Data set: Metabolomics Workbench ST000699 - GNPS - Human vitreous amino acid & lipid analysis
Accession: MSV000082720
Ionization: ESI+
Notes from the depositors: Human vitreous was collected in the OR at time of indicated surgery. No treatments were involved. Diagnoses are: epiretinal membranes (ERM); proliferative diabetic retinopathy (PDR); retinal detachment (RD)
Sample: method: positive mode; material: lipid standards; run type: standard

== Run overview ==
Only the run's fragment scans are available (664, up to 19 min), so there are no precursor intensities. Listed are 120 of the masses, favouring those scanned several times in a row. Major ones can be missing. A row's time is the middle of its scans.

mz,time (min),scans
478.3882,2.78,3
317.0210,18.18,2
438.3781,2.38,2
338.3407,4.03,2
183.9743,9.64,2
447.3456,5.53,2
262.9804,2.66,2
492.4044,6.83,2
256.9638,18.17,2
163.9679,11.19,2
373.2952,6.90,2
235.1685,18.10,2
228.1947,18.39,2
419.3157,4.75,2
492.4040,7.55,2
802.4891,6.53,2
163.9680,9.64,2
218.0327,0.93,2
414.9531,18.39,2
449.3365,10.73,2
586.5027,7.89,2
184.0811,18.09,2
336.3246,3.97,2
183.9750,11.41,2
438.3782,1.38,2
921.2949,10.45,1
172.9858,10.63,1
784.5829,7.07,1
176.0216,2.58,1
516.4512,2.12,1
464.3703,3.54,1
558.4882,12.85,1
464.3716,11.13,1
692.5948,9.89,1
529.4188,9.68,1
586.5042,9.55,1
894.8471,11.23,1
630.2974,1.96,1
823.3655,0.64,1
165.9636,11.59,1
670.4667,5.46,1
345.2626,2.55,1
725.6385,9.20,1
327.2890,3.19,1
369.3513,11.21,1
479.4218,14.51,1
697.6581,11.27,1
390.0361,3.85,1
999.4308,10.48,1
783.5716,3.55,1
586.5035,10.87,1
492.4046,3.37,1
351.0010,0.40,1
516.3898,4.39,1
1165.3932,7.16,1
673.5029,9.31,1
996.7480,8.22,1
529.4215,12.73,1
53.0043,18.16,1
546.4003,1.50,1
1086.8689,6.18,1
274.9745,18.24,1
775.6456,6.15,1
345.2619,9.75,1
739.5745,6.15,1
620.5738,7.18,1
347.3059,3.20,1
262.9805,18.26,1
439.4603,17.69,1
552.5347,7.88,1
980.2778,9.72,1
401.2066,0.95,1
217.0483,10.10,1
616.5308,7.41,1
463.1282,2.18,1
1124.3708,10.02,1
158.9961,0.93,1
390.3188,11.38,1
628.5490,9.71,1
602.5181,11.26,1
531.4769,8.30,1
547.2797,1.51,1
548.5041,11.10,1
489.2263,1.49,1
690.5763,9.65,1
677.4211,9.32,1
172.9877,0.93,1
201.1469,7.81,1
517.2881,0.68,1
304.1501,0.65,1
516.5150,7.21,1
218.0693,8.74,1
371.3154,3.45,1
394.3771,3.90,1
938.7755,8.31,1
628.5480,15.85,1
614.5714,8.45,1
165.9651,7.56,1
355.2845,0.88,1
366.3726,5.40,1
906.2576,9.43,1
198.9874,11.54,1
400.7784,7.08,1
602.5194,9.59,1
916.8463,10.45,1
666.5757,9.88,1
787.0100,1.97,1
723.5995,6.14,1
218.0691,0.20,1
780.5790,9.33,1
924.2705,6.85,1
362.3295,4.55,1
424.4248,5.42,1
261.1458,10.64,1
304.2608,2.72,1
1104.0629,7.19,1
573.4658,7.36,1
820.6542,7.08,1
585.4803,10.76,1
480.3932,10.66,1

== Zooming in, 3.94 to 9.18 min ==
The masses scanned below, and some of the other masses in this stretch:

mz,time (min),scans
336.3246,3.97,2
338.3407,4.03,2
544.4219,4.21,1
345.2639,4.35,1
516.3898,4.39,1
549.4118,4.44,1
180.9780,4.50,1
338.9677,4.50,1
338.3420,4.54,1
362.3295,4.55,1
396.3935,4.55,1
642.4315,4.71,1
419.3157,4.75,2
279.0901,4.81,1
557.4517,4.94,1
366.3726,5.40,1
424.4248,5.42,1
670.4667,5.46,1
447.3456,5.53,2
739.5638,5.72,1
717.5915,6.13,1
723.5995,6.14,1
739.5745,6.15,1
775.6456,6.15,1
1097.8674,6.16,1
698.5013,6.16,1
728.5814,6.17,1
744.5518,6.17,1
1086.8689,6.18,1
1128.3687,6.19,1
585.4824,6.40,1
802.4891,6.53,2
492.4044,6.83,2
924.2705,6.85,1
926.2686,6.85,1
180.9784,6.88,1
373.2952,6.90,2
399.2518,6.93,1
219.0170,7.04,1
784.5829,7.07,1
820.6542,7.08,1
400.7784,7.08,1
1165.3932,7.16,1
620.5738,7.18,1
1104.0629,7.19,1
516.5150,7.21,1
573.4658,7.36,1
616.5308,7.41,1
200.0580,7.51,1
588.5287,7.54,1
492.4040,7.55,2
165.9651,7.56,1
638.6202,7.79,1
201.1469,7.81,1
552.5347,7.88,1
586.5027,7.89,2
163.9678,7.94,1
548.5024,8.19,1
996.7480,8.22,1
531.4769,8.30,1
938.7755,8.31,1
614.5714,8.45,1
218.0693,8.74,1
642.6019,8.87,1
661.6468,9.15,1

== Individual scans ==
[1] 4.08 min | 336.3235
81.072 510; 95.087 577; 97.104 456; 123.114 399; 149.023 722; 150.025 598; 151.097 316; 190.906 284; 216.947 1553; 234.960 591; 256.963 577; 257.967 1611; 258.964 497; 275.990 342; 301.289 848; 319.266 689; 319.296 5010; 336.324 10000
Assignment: Composition C22H42NO+; not identified further. A better scan would help confirm this.

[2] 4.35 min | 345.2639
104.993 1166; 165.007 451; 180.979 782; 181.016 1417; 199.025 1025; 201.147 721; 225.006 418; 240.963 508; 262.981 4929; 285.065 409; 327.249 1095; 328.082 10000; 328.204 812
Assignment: Ion formula probably C19H37O5+. Some main peaks are unassigned, so the spectrum may be mixed.

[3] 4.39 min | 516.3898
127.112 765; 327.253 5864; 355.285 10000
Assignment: Ranked ion formulas (unconfirmed): C28H54NO7+ 0.51. If C28H54NO7+: fragments: 355.285 C21H39O4+, 327.253 C19H35O4+, 127.112 C8H15O+.

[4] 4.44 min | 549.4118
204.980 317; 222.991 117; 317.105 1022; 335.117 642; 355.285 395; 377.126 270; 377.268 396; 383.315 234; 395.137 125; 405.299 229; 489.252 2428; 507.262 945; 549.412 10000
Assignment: Composition C31H58NaO6+; not identified further. Another ion of the same compound would help confirm this.

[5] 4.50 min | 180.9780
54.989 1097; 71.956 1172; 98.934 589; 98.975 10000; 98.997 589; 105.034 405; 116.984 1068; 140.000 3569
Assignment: Reads as inorganic or metal-containing ion.

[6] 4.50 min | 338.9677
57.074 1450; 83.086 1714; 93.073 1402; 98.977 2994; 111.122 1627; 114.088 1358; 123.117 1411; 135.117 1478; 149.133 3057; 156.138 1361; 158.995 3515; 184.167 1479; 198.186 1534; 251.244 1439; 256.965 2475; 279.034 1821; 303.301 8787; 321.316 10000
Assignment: By mass alone: 135.117 C10H15+, 123.117 C9H15+, 83.086 C6H11+.

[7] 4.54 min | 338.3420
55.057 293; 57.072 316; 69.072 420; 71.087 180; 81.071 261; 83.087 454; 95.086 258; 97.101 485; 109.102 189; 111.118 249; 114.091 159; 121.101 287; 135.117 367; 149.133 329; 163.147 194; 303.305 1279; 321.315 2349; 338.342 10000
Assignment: [M+H]+ of FA 22:1 amide, C22H43NO; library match, given at the level the spectrum supports.
Fragment ions: 81.071 C6H9+ | 83.087 C6H11+ | 95.086 C7H11+ | 97.101 C7H13+ | 109.102 C8H13+ | 111.118 C8H15+ | 114.091 C6H12NO+ | 121.101 C9H13+ | 135.117 C10H15+ | 149.133 C11H17+ | 163.147 C12H19+ | 303.305 C22H39+ loss of H2O + NH3 | 321.315 C22H41O+ loss of NH3 | 338.342 precursor

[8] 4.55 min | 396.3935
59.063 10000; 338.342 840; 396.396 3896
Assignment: Ion formula probably C24H50N3O+. Another ion of the same compound would help confirm this. Some main peaks are unassigned, so the spectrum may be mixed.

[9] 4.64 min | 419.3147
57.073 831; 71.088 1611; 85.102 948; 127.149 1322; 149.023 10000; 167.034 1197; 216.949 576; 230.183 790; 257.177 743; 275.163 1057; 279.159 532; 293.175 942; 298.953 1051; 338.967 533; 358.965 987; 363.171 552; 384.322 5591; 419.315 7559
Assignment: Likely formula C26H42O4 ([M+H]+, ion C26H43O4+).
Fragment ions: 85.102 C6H13+ | 127.149 C9H19+ | 149.023 C8H5O3+ | 167.034 C8H7O4+ | 257.177 C14H25O4+ | 275.163 C17H23O3+ | 279.159 C16H23O4+ | 293.175 C17H25O4+ | 419.315 precursor
Possible structures for C26H42O4 [M+H]+ (probability): 0.08 Bis(3,5,5-trimethylhexyl) phthalate, CC(CCOC(=O)c1ccccc1C(=O)OCCC(C)CC(C)(C)C)CC(C)(C)C | 0.06 Diisononyl phthalate, CC(C)CCCCCCOC(=O)c1ccccc1C(=O)OCCCCCCC(C)C | 0.86 something else

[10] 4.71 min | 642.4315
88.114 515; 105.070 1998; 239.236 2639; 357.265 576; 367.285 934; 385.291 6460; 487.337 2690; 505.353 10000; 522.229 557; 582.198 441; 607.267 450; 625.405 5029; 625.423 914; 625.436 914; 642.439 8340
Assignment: Neutral losses: NH3 to 625.405. By mass alone: 105.070 C8H9+.

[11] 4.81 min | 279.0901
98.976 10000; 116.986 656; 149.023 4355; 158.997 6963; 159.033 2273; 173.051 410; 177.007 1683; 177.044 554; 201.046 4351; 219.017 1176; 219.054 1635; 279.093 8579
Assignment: Reads as metal adduct ion.

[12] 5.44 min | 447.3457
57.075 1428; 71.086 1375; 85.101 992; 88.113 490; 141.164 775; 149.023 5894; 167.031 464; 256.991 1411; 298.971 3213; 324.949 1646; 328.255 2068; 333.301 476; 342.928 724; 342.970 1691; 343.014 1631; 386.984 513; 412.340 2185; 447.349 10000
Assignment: Composition C28H47O4+; not identified further.

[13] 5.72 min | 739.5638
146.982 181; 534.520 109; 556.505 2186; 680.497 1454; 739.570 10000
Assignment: Likely formula C40H81N2O6P ([M+Na]+, ion C40H81N2NaO6P+). Class: Sphingolipids.
Fragment ions: 146.982 C2H5NaO4P+ | 680.497 C37H72NNaO6P+ loss of C3H9N | 739.570 precursor

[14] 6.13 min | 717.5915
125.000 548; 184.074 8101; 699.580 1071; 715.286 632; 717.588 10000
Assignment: Level 3: SM 35:1;O2 | C40H81N2O6P | [M+H]+.
Fragment ions: 125.000 C2H6O4P+ | 184.074 C5H15NO4P+ | 699.580 C40H80N2O5P+ loss of H2O | 717.588 precursor

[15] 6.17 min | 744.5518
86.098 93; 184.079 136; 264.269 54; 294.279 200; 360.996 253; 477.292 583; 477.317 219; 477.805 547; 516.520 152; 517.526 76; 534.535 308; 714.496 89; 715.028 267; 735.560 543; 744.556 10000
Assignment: Ion formula probably C41H79NO8P+.

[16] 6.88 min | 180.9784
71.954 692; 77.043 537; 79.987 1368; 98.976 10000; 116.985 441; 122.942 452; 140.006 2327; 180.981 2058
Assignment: Reads as inorganic or metal-containing ion.

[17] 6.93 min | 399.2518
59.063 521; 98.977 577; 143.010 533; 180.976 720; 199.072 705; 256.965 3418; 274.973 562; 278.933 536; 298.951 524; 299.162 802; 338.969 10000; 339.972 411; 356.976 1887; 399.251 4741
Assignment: Ion formula probably C18H40O7P+. Some main peaks are unassigned, so the spectrum may be mixed.

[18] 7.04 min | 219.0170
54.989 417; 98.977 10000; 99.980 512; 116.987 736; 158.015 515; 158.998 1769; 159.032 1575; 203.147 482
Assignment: Reads as metal adduct ion.

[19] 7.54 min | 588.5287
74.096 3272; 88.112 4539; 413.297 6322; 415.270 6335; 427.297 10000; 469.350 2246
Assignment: Ion formula probably C36H71NNaO3+. Another ion of the same compound would help confirm this.

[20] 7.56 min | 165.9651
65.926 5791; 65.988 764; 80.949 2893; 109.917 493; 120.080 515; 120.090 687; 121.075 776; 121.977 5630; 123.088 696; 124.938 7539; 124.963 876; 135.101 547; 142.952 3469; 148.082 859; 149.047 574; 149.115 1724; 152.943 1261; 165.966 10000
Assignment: Reads as inorganic or metal-containing ion.

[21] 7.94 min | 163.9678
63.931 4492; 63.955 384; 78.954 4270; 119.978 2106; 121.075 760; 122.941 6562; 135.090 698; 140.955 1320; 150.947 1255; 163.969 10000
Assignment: Reads as inorganic or metal-containing ion.

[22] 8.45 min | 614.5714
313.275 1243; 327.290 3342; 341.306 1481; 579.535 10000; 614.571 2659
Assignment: Fragments are those of a diacylglycerol. Mass fits DG 34:0, C37H72O5, as [M+NH4]+.
Fragment ions: 313.275 C19H37O3+ | 327.290 C20H39O3+ | 341.306 C21H41O3+ | 579.535 C37H71O4+ loss of H2O + NH3 | 614.571 precursor

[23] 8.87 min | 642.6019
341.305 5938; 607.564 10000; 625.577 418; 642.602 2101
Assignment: DG 18:0_18:0, C39H76O5, [M+NH4]+; diacylglycerol by its class-specific fragments.
Fragment ions: 341.305 C21H41O3+ | 607.564 C39H75O4+ loss of H2O + NH3 | 625.577 C39H77O5+ loss of NH3 | 642.602 precursor

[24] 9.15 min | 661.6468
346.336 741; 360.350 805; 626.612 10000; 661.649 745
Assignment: Ion formula probably C44H85O3+. Another ion of the same compound would help confirm this.

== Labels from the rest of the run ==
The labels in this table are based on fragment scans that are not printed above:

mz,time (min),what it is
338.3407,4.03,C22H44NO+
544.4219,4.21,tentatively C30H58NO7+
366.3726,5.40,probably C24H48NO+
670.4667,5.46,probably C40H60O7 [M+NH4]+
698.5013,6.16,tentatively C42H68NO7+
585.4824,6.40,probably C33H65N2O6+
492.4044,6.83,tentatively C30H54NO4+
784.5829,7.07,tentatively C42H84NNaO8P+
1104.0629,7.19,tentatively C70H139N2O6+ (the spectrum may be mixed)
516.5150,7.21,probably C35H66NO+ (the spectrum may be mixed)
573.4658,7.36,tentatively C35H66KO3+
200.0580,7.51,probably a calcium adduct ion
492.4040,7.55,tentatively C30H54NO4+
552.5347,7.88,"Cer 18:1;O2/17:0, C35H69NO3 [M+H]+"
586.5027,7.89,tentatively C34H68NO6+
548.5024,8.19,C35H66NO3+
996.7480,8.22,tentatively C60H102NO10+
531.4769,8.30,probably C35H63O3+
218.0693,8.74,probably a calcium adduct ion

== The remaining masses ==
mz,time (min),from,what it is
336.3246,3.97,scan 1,probably C22H42NO+
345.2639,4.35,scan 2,tentatively C19H37O5+ (the spectrum may be mixed)
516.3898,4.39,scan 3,unknown
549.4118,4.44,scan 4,probably C31H58NaO6+
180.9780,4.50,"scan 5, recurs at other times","probably an inorganic or metal-containing ion (perhaps background, or a peak's tail)"
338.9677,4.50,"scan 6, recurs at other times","unknown (perhaps background, or a peak's tail)"
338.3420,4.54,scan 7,"putatively FA 22:1 amide, C22H43NO [M+H]+, usually a lab contaminant"
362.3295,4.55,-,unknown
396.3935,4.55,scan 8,tentatively C24H50N3O+ (the spectrum may be mixed)
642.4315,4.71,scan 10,unknown
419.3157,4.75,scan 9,probably C26H42O4 [M+H]+
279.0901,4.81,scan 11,probably a metal adduct ion
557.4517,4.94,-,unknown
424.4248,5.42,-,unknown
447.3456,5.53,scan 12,probably C28H47O4+
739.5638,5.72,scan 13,probably C40H81N2O6P [M+Na]+
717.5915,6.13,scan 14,"SM 35:1;O2, C40H81N2O6P [M+H]+"
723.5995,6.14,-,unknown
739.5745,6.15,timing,probably [M+Na]+ of the molecule that gives 717.5915 (SM 35:1;O2)
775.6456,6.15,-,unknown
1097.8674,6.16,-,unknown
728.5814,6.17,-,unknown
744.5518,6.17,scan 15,tentatively C41H79NO8P+
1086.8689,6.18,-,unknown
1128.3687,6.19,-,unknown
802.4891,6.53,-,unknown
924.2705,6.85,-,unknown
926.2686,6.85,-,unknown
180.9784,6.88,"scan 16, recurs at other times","probably an inorganic or metal-containing ion (perhaps background, or a peak's tail)"
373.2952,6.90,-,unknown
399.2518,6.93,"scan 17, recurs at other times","tentatively C18H40O7P+ (the spectrum may be mixed) (perhaps background, or a peak's tail)"
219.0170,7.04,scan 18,probably a metal adduct ion
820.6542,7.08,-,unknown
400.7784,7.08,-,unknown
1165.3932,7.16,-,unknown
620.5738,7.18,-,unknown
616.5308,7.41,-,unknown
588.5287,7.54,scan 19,tentatively C36H71NNaO3+
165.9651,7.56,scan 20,probably an inorganic or metal-containing ion
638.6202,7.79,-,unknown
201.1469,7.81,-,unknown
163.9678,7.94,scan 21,probably an inorganic or metal-containing ion
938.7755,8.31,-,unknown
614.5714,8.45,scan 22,"DG 34:0, C37H72O5 [M+NH4]+"
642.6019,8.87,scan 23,"DG 18:0_18:0, C39H76O5 [M+NH4]+"
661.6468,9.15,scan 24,tentatively C44H85O3+

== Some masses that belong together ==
- At 6.13 min, 2 masses probably come from one molecule, SM 35:1;O2 (C40H81N2O6P): 717.5915 [M+H]+ and 739.5745 [M+Na]+.